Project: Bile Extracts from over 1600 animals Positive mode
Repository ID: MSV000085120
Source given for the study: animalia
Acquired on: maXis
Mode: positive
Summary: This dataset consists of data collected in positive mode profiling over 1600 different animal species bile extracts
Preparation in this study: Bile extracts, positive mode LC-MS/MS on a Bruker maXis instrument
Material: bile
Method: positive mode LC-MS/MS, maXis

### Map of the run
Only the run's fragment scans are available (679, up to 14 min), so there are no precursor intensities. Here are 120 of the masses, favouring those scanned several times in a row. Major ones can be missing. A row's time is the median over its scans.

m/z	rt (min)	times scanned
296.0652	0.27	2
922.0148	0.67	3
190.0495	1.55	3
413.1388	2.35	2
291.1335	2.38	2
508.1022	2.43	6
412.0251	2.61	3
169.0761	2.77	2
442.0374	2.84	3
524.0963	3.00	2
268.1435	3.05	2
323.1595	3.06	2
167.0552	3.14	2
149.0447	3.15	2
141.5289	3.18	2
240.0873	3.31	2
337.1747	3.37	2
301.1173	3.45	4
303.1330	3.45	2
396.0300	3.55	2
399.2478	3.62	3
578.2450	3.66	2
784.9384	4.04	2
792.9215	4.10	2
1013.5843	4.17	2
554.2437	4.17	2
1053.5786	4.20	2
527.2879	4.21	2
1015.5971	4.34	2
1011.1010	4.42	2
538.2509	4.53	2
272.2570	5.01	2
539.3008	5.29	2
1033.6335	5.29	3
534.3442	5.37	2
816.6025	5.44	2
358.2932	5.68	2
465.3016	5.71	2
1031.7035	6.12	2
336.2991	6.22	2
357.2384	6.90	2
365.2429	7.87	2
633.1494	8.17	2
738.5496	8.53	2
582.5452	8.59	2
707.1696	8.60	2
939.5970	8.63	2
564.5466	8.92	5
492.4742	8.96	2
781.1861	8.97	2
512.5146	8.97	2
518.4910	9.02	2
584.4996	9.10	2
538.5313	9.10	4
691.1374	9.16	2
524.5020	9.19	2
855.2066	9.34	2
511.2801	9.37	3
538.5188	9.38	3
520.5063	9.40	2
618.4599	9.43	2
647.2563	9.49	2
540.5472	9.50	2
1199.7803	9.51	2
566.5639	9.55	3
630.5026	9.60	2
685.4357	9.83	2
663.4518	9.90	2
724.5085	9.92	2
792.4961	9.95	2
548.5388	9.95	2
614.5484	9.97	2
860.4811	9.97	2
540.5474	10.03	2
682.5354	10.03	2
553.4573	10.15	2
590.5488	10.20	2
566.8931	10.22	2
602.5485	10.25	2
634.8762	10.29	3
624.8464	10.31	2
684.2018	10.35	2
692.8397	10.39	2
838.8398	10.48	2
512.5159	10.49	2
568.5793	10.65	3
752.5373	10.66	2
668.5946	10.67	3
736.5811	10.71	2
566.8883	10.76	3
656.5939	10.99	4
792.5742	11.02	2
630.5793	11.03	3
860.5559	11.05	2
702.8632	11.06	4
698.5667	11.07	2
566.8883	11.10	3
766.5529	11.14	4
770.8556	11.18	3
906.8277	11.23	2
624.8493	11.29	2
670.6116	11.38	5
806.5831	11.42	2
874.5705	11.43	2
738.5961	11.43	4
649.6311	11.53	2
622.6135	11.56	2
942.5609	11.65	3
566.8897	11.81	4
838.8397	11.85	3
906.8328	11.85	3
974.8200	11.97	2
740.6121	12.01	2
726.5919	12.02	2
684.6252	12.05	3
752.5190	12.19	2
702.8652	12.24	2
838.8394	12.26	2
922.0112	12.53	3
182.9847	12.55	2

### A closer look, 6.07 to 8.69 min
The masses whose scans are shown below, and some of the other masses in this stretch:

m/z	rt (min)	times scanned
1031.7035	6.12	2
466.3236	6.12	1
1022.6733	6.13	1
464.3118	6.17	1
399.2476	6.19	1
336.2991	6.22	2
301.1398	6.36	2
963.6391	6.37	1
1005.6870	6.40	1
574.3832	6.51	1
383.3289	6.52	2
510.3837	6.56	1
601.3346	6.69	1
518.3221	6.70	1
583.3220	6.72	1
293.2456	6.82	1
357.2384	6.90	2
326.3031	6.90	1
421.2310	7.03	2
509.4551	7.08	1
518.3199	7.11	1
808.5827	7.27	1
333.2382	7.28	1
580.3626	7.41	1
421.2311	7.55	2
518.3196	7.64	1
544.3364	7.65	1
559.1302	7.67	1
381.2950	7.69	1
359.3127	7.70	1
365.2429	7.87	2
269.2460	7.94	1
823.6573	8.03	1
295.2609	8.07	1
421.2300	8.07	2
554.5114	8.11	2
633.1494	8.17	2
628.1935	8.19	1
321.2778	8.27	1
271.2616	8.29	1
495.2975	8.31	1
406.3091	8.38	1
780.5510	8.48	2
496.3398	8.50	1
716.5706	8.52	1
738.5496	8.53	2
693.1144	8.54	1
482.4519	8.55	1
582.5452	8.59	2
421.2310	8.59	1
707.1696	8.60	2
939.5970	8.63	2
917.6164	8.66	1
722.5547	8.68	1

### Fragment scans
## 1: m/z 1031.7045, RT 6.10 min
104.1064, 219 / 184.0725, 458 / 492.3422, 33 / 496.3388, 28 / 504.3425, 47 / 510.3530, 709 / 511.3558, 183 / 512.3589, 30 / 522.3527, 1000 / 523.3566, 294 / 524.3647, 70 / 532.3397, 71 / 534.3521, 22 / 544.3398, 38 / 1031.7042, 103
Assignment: Tentative composition C49H106N2NaO14P2+. Another ion of the same compound would help confirm this.

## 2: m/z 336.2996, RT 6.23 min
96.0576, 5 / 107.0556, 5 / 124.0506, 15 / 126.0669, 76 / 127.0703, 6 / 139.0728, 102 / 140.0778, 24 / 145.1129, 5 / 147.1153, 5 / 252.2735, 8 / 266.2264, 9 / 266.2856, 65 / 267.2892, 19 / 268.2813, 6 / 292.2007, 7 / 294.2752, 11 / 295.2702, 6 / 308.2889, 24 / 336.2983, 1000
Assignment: C20H38N3O+; most likely C20H37N3O as [M+H]+. No structure assigned.
Peak formulas, by exact mass: m/z 336.2983 C20H38N3O+ precursor; m/z 295.2702 C18H35N2O+; m/z 294.2752 C19H36NO+; m/z 266.2856 C18H36N+; m/z 147.1153 C11H15+; m/z 126.0669 C5H8N3O+; m/z 124.0506 C5H6N3O+

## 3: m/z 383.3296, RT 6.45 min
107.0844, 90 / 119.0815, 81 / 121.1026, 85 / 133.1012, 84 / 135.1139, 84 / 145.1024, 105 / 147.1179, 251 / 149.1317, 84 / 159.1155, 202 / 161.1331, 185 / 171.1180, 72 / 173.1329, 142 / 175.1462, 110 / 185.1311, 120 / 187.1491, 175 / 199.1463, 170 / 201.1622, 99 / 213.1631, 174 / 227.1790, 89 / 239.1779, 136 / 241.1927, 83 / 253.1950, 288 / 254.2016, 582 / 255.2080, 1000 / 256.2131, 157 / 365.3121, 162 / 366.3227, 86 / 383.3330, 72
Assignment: Composition C27H43O+; not identified further. Class: Steroids and steroid derivatives.
Peak formulas, by exact mass: m/z 383.3330 C27H43O+ precursor; m/z 255.2080 C19H27+; m/z 253.1950 C19H25+; m/z 241.1927 C18H25+; m/z 239.1779 C18H23+; m/z 227.1790 C17H23+; m/z 213.1631 C16H21+; m/z 201.1622 C15H21+; m/z 199.1463 C15H19+; m/z 187.1491 C14H19+; m/z 185.1311 C14H17+; m/z 175.1462 C13H19+; m/z 173.1329 C13H17+; m/z 171.1180 C13H15+; m/z 161.1331 C12H17+; m/z 159.1155 C12H15+; m/z 149.1317 C11H17+; m/z 147.1179 C11H15+; m/z 145.1024 C11H13+; m/z 133.1012 C10H13+; m/z 121.1026 C9H13+; m/z 107.0844 C8H11+

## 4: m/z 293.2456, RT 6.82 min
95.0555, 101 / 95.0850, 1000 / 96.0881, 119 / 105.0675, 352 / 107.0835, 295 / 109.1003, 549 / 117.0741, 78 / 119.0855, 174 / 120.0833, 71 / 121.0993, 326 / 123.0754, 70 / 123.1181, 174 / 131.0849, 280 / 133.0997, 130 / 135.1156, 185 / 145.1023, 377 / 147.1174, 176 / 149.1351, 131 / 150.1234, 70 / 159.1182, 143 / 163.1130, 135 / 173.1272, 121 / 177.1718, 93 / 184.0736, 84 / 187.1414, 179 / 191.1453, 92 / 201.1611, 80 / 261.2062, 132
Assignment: Composition C19H33O2+; not identified further.
Peak formulas, by exact mass: m/z 163.1130 C11H15O+; m/z 159.1182 C12H15+; m/z 147.1174 C11H15+; m/z 145.1023 C11H13+; m/z 135.1156 C10H15+; m/z 133.0997 C10H13+; m/z 131.0849 C10H11+; m/z 123.1181 C9H15+; m/z 121.0993 C9H13+; m/z 119.0855 C9H11+; m/z 109.1003 C8H13+; m/z 107.0835 C8H11+; m/z 95.0850 C7H11+

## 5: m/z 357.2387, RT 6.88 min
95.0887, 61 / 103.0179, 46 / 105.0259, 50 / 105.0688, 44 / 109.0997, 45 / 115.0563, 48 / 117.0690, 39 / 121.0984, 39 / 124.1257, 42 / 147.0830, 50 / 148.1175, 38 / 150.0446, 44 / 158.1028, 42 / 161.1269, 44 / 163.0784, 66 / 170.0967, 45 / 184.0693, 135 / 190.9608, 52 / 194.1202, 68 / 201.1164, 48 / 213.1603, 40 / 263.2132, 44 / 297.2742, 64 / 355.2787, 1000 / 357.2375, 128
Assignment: Tentative composition C23H33O3+. This scan alone may not settle the call. Much of the strong signal is not assigned to this ion.

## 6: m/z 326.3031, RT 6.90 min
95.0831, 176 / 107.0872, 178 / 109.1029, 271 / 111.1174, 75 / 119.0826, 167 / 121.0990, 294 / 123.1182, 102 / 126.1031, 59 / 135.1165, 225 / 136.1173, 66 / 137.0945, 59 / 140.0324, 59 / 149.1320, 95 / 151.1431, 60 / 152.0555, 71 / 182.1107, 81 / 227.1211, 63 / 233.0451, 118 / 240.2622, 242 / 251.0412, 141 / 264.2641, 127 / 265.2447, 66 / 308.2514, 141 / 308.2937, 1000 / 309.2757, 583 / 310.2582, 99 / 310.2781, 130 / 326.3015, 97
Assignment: C20H40NO2+; most likely C20H39NO2 as [M+H]+. No structure assigned.
Peak formulas, by exact mass: m/z 326.3015 C20H40NO2+ precursor; m/z 309.2757 C20H37O2+; m/z 308.2937 C20H38NO+; m/z 149.1320 C11H17+; m/z 137.0945 C9H13O+; m/z 135.1165 C10H15+; m/z 123.1182 C9H15+; m/z 121.0990 C9H13+; m/z 111.1174 C8H15+

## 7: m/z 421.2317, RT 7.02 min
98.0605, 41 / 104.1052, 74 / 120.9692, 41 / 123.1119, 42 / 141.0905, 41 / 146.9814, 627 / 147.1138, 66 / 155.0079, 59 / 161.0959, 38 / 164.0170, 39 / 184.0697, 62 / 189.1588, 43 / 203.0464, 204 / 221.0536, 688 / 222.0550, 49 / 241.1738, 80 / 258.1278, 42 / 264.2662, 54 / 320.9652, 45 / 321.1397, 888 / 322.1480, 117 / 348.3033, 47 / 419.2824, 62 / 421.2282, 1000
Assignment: C18H39NaO7P+; most likely C18H39O7P as [M+Na]+. No structure assigned. Class: Organic phosphoric acids and derivatives.
Peak formulas, by exact mass: m/z 421.2282 C18H39NaO7P+ precursor; m/z 321.1397 C12H27NaO6P+; m/z 241.1738 C12H26NaO3+; m/z 221.0536 C6H15NaO5P+; m/z 161.0959 C11H13O+; m/z 146.9814 C2H5NaO4P+; m/z 141.0905 C8H13O2+; m/z 120.9692 C2H2O4P+
Possible structures for C18H39O7P [M+Na]+ (probability): Tri(butoxyethyl)phosphate, CCCCOCCOP(=O)(OCCOCCCC)OCCOCCCC, p=17%; something else, p=83%

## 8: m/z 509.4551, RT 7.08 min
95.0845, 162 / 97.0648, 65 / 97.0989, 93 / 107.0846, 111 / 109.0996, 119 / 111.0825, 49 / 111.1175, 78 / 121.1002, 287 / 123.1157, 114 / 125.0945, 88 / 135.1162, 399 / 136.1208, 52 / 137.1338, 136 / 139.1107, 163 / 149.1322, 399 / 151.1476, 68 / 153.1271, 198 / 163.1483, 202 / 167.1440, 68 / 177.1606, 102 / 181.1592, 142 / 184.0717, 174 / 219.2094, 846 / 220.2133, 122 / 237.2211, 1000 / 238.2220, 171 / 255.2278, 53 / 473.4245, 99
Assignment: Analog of *OC(CC=CCCCCCCCC(=O)O)CCCCCC with * = one 16:1 acyl chain; mass difference -26.0157, -C2H2. Ion C32H61O4+, neutral C32H60O4. The formula is firmer than the structure.
Peak formulas, by exact mass: m/z 237.2211 C16H29O+; m/z 219.2094 C16H27+; m/z 181.1592 C12H21O+; m/z 167.1440 C11H19O+; m/z 163.1483 C12H19+; m/z 153.1271 C10H17O+; m/z 151.1476 C11H19+; m/z 149.1322 C11H17+; m/z 139.1107 C9H15O+; m/z 137.1338 C10H17+; m/z 135.1162 C10H15+; m/z 125.0945 C8H13O+; m/z 123.1157 C9H15+; m/z 121.1002 C9H13+

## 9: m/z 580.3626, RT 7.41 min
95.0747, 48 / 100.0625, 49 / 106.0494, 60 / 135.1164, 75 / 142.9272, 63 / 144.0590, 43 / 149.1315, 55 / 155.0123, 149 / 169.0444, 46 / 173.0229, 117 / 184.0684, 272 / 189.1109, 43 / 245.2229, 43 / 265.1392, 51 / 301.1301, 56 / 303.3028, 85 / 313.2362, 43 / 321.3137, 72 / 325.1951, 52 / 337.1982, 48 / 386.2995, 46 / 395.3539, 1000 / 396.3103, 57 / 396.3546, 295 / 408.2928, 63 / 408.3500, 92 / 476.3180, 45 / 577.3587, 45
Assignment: Composition C28H55NO9P+; not identified further. Class: Glycerophospholipids.
Peak formulas, by exact mass: m/z 396.3103 C23H42NO4+; m/z 395.3539 C25H47O3+; m/z 321.3137 C22H41O+; m/z 313.2362 C18H33O4+; m/z 303.3028 C22H39+; m/z 245.2229 C18H29+; m/z 189.1109 C9H17O4+; m/z 149.1315 C11H17+; m/z 135.1164 C10H15+; m/z 106.0494 C3H8NO3+

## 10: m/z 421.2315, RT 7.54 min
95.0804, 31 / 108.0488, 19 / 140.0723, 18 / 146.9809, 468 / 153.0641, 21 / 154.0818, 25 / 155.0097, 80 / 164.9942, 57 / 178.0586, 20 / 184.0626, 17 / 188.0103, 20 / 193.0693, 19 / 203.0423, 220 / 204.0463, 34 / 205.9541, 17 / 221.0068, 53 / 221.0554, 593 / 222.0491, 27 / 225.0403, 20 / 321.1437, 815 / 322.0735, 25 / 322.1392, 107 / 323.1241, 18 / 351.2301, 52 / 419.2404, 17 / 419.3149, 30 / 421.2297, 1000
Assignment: C18H39NaO7P+; most likely C18H39O7P as [M+Na]+. No structure assigned. Class: Organic phosphoric acids and derivatives.
Peak formulas, by exact mass: m/z 421.2297 C18H39NaO7P+ precursor; m/z 351.2301 C17H36O5P+; m/z 321.1437 C12H27NaO6P+; m/z 203.0423 C6H13NaO4P+; m/z 146.9809 C2H5NaO4P+
Possible structures for C18H39O7P [M+Na]+ (probability): Tri(butoxyethyl)phosphate, CCCCOCCOP(=O)(OCCOCCCC)OCCOCCCC, p=17%; something else, p=83%

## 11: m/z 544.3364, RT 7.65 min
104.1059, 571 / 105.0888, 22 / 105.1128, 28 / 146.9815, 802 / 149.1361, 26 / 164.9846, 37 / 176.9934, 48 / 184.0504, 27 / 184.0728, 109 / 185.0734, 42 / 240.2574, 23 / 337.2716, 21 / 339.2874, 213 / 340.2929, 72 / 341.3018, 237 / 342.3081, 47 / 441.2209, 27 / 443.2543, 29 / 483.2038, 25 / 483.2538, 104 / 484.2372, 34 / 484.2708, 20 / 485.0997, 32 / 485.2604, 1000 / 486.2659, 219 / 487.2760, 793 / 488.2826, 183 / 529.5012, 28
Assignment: Tentatively the lipid LPC 20:4 (C28H50NO7P, [M+H]+).
Peak formulas, by exact mass: m/z 487.2760 C25H44O7P+; m/z 485.2604 C25H42O7P+; m/z 341.3018 C21H41O3+; m/z 339.2874 C21H39O3+; m/z 184.0728 C5H15NO4P+; m/z 176.9934 C5H6O5P+; m/z 104.1059 C5H14NO+

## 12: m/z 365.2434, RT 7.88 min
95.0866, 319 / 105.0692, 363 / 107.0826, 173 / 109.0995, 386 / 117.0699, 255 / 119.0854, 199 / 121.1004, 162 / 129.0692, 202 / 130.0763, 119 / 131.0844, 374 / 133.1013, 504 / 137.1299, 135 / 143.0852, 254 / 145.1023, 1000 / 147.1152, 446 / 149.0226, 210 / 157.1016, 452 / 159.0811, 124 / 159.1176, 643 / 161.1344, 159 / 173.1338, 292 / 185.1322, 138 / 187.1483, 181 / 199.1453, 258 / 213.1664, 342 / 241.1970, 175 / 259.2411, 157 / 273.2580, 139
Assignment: By mass alone: 95.0866 C7H11+. Candidate ion formulas, none certain: C20H33N2O4+ 0.46. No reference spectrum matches.

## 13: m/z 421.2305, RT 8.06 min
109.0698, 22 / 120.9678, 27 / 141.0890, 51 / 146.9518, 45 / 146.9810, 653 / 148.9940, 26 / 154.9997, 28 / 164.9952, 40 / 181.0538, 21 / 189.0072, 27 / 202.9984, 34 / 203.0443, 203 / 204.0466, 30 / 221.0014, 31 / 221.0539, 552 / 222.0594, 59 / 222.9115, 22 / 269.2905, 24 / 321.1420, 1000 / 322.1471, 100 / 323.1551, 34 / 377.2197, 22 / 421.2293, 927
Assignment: C18H39NaO7P+; most likely C18H39O7P as [M+Na]+. No structure assigned. Class: Organic phosphoric acids and derivatives.
Peak formulas, by exact mass: m/z 421.2293 C18H39NaO7P+ precursor; m/z 321.1420 C12H27NaO6P+; m/z 221.0539 C6H15NaO5P+; m/z 146.9810 C2H5NaO4P+
Possible structures for C18H39O7P [M+Na]+ (probability): Tri(butoxyethyl)phosphate, CCCCOCCOP(=O)(OCCOCCCC)OCCOCCCC, p=17%; something else, p=83%

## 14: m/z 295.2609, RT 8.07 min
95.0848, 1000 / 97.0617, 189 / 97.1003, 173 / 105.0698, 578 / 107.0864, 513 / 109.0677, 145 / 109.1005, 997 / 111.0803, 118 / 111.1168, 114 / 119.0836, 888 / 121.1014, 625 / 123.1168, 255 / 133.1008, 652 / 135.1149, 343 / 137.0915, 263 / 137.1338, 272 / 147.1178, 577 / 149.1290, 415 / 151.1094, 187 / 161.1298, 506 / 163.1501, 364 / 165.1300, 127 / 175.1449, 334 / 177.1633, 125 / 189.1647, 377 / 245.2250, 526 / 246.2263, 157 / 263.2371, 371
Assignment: Composition C19H35O2+; not identified further. Class: Fatty Acyls.
Peak formulas, by exact mass: m/z 263.2371 C18H31O+; m/z 245.2250 C18H29+; m/z 177.1633 C13H21+; m/z 151.1094 C10H15O+; m/z 147.1178 C11H15+; m/z 137.1338 C10H17+; m/z 135.1149 C10H15+; m/z 133.1008 C10H13+; m/z 123.1168 C9H15+; m/z 121.1014 C9H13+; m/z 119.0836 C9H11+; m/z 111.1168 C8H15+; m/z 111.0803 C7H11O+; m/z 109.1005 C8H13+; m/z 107.0864 C8H11+; m/z 105.0698 C8H9+; m/z 97.1003 C7H13+; m/z 95.0848 C7H11+

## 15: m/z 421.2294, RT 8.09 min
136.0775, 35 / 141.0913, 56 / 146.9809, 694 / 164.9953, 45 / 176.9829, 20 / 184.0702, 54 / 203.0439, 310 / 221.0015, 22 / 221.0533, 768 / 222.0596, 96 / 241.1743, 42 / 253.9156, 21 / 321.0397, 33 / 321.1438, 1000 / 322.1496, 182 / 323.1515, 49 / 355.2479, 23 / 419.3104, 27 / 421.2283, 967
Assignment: C18H39NaO7P+; most likely C18H39O7P as [M+Na]+. No structure assigned. Class: Organic phosphoric acids and derivatives.
Peak formulas, by exact mass: m/z 421.2283 C18H39NaO7P+ precursor; m/z 321.1438 C12H27NaO6P+; m/z 241.1743 C12H26NaO3+; m/z 146.9809 C2H5NaO4P+; m/z 141.0913 C8H13O2+
Possible structures for C18H39O7P [M+Na]+ (probability): Tri(butoxyethyl)phosphate, CCCCOCCOP(=O)(OCCOCCCC)OCCOCCCC, p=17%; something else, p=83%

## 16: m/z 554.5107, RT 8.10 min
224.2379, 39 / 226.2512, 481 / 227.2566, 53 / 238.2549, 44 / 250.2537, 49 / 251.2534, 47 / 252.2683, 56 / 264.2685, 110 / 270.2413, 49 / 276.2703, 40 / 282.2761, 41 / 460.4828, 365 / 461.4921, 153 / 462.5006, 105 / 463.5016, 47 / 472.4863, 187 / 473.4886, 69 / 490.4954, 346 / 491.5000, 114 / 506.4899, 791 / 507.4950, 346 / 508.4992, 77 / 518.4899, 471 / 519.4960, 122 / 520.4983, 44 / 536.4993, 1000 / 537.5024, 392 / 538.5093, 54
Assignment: C34H68NO4+; most likely C34H67NO4 as [M+H]+. No structure assigned. Class: Sphingolipids.
Peak formulas, by exact mass: m/z 536.4993 C34H66NO3+; m/z 518.4899 C34H64NO2+; m/z 506.4899 C33H64NO2+; m/z 490.4954 C33H64NO+; m/z 472.4863 C33H62N+; m/z 462.5006 C32H64N+; m/z 460.4828 C32H62N+; m/z 282.2761 C18H36NO+; m/z 270.2413 C16H32NO2+; m/z 264.2685 C18H34N+; m/z 252.2683 C17H34N+; m/z 250.2537 C17H32N+; m/z 238.2549 C16H32N+; m/z 226.2512 C15H32N+

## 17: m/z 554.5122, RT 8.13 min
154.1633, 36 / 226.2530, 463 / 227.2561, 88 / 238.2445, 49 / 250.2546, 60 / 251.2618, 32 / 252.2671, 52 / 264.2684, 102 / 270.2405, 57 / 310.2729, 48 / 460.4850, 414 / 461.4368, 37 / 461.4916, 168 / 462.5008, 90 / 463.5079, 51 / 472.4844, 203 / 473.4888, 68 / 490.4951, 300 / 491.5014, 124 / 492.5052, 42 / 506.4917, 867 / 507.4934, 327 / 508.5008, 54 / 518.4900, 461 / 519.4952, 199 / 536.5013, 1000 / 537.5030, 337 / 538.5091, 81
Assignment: C34H68NO4+; most likely C34H67NO4 as [M+H]+. No structure assigned. Class: Sphingolipids.
Peak formulas, by exact mass: m/z 536.5013 C34H66NO3+; m/z 518.4900 C34H64NO2+; m/z 506.4917 C33H64NO2+; m/z 490.4951 C33H64NO+; m/z 472.4844 C33H62N+; m/z 462.5008 C32H64N+; m/z 460.4850 C32H62N+; m/z 310.2729 C19H36NO2+; m/z 270.2405 C16H32NO2+; m/z 264.2684 C18H34N+; m/z 252.2671 C17H34N+; m/z 250.2546 C17H32N+; m/z 226.2530 C15H32N+

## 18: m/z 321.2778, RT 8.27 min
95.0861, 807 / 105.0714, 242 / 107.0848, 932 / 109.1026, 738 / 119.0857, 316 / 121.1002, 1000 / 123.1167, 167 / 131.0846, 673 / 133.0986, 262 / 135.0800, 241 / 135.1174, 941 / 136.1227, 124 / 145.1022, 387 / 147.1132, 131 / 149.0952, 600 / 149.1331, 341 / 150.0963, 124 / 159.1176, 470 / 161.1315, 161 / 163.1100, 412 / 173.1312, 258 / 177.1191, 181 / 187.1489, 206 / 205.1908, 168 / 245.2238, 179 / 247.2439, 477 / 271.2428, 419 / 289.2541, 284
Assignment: Tentative composition C21H37O2+.
Peak formulas, by exact mass: m/z 289.2541 C20H33O+; m/z 271.2428 C20H31+; m/z 247.2439 C18H31+; m/z 245.2238 C18H29+; m/z 173.1312 C13H17+; m/z 163.1100 C11H15O+; m/z 161.1315 C12H17+; m/z 159.1176 C12H15+; m/z 149.1331 C11H17+; m/z 149.0952 C10H13O+; m/z 145.1022 C11H13+; m/z 135.1174 C10H15+; m/z 135.0800 C9H11O+; m/z 131.0846 C10H11+; m/z 123.1167 C9H15+; m/z 121.1002 C9H13+; m/z 119.0857 C9H11+; m/z 109.1026 C8H13+; m/z 107.0848 C8H11+; m/z 105.0714 C8H9+; m/z 95.0861 C7H11+
Possible structures for C21H36O2 [M+H]+ (probability): pregnanediol, CC(O)C1CCC2C3CCC4CC(O)CCC4(C)C3CCC12C, p=11%; COC1(C)CCC2C(C3C1CCC3(C)O)C2(C)CCC=C(C)C, p=4%; something else, p=85%

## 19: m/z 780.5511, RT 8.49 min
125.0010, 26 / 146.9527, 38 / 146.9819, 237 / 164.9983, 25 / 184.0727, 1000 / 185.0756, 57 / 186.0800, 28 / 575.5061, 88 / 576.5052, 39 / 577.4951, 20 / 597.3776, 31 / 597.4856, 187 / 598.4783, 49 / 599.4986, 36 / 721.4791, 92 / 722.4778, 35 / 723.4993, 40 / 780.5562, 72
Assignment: Tentative composition C42H80NNaO8P+. Class: Glycerophospholipids.
Peak formulas, by exact mass: m/z 780.5562 C42H80NNaO8P+ precursor; m/z 721.4791 C39H71NaO8P+

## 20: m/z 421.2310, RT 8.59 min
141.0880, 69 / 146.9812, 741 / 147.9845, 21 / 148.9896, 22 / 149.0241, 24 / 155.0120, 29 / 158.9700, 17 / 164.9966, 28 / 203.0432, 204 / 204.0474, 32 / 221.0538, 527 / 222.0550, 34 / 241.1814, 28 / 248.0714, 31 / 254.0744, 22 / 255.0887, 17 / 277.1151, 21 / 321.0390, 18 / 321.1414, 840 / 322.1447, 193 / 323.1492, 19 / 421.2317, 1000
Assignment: C18H39NaO7P+; most likely C18H39O7P as [M+Na]+. No structure assigned. Class: Organic phosphoric acids and derivatives.
Peak formulas, by exact mass: m/z 421.2317 C18H39NaO7P+ precursor; m/z 321.1414 C12H27NaO6P+; m/z 221.0538 C6H15NaO5P+; m/z 203.0432 C6H13NaO4P+; m/z 146.9812 C2H5NaO4P+; m/z 141.0880 C6H14NaO2+
Possible structures for C18H39O7P [M+Na]+ (probability): Tri(butoxyethyl)phosphate, CCCCOCCOP(=O)(OCCOCCCC)OCCOCCCC, p=17%; something else, p=83%

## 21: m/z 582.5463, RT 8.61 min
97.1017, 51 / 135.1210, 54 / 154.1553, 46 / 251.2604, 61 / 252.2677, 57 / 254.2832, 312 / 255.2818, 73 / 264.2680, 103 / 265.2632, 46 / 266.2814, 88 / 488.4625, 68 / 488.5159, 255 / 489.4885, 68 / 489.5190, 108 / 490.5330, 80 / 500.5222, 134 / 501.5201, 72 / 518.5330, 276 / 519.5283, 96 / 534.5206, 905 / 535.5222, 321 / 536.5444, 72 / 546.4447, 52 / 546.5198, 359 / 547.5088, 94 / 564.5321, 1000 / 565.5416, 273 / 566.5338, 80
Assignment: C36H72NO4+; most likely C36H71NO4 as [M+H]+. No structure assigned.
Peak formulas, by exact mass: m/z 564.5321 C36H70NO3+; m/z 547.5088 C36H67O3+; m/z 546.5198 C36H68NO2+; m/z 536.5444 C35H70NO2+; m/z 534.5206 C35H68NO2+; m/z 518.5330 C35H68NO+; m/z 500.5222 C35H66N+; m/z 490.5330 C34H68N+; m/z 488.5159 C34H66N+; m/z 488.4625 C29H62NO4+; m/z 266.2814 C18H36N+; m/z 264.2680 C18H34N+; m/z 254.2832 C17H36N+; m/z 252.2677 C17H34N+; m/z 97.1017 C7H13+

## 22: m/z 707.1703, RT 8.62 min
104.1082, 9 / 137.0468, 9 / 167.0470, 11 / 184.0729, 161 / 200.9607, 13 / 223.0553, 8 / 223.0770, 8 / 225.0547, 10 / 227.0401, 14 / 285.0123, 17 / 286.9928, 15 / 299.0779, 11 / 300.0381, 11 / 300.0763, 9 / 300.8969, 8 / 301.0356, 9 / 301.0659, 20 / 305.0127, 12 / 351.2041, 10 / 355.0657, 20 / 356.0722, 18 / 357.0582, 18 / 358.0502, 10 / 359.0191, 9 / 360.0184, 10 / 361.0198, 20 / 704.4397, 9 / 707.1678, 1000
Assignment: Likely siloxane background ion. This scan alone may not settle the call.

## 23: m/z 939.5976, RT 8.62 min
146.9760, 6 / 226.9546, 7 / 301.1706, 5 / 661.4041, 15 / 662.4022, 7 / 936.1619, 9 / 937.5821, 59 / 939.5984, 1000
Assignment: Tentative composition C51H88O13P+. This scan alone may not settle the call.

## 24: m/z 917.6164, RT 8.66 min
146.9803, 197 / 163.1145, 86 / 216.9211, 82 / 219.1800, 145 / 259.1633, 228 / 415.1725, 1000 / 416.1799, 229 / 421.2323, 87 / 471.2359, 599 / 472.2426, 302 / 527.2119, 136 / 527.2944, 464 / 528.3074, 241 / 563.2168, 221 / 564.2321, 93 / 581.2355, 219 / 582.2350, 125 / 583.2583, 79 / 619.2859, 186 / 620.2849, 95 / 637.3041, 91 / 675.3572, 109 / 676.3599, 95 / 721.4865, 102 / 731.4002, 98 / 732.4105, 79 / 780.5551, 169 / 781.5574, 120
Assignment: [M+H]+ of C56H84O10; best candidate, uncertain: CC(C)(C)c1cc(CCC(=O)OCC(CO)(COC(=O)CCc2cc(C(C)(C)C)c(O)c(C(C)(C)C)c2)COC(=O)CCc2cc(C(C)(C)C)c(O)c(C(C)(C)C)c2)cc(C(C)(C)C)c1O. This scan alone may not settle the call.
Peak formulas, by exact mass: m/z 721.4865 C41H69O10+; m/z 675.3572 C40H51O9+; m/z 637.3041 C36H45O10+; m/z 619.2859 C36H43O9+; m/z 583.2583 C32H39O10+; m/z 581.2355 C32H37O10+; m/z 527.2944 C31H43O7+; m/z 421.2323 C27H33O4+
Possible structures for C56H84O10 [M+H]+ (probability): CC(C)(C)c1cc(CCC(=O)OCC(CO)(COC(=O)CCc2cc(C(C)(C)C)c(O)c(C(C)(C)C)c2)COC(=O)CCc2cc(C(C)(C)C)c(O)c(C(C)(C)C)c2)cc(C(C)(C)C)c1O, p=66%; something else, p=34%

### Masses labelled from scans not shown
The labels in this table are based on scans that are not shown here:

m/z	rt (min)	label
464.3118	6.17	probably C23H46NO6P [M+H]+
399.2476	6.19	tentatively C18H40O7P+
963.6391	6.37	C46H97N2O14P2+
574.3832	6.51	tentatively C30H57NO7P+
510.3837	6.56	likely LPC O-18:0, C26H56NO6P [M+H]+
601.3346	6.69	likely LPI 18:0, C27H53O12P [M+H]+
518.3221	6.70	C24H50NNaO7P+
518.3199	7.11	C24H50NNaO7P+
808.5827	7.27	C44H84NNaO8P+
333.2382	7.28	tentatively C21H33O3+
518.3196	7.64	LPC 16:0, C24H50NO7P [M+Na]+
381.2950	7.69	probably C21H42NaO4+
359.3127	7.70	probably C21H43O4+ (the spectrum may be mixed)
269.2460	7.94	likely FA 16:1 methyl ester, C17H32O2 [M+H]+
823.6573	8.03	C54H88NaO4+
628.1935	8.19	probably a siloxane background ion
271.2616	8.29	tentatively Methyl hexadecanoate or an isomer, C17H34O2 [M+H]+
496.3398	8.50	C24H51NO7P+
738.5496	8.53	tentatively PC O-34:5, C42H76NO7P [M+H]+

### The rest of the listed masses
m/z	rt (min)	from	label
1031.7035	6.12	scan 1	tentatively C49H106N2NaO14P2+
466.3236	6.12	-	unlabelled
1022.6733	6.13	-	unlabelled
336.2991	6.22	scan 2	probably C20H37N3O [M+H]+
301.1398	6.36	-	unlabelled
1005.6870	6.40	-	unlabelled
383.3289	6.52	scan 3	C27H43O+
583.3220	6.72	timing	probably [M+H-H2O]+ of the molecule that gives 601.3346 (likely LPI 18:0)
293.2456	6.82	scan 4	C19H33O2+
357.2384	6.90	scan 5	tentatively C23H33O3+ (the spectrum may be mixed)
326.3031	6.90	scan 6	probably C20H39NO2 [M+H]+
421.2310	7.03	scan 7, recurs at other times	probably C18H39O7P [M+Na]+ (perhaps background, or a peak's tail)
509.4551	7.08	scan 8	C32H61O4+
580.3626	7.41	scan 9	C28H55NO9P+
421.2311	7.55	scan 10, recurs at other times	probably C18H39O7P [M+Na]+ (perhaps background, or a peak's tail)
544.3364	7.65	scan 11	tentatively LPC 20:4, C28H50NO7P [M+H]+
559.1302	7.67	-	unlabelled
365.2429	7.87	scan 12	unlabelled
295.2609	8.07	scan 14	C19H35O2+
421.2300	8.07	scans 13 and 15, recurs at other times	probably C18H39O7P [M+Na]+ (perhaps background, or a peak's tail)
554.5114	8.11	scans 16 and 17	probably C34H67NO4 [M+H]+
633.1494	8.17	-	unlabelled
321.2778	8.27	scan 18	tentatively C21H37O2+
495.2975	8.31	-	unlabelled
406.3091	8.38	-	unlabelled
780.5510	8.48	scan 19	tentatively C42H80NNaO8P+
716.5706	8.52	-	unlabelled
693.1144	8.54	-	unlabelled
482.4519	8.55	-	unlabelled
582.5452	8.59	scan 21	probably C36H71NO4 [M+H]+
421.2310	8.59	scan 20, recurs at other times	probably C18H39O7P [M+Na]+ (perhaps background, or a peak's tail)
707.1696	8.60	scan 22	probably a siloxane background ion
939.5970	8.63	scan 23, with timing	tentatively C51H88O13P+, though it may just be [M+Na]+ of the molecule that gives 917.6164 (C56H84O10), usually a lab contaminant
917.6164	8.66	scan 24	tentatively CC(C)(C)c1cc(CCC(=O)OCC(CO)(COC(=O)CCc2cc(C(C)(C)C)c(O)c(C(C)(C)C)c2)COC(=O)CCc2cc(C(C)(C)C)c(O)c(C(C)(C)C)c2)cc(C(C)(C)C)c1O, C56H84O10 [M+H]+, usually a lab contaminant
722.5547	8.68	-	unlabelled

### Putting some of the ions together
- At 6.69 min, 2 masses probably come from one molecule, likely LPI 18:0 (C27H53O12P): 601.3346 [M+H]+ and 583.3220 [M+H-H2O]+.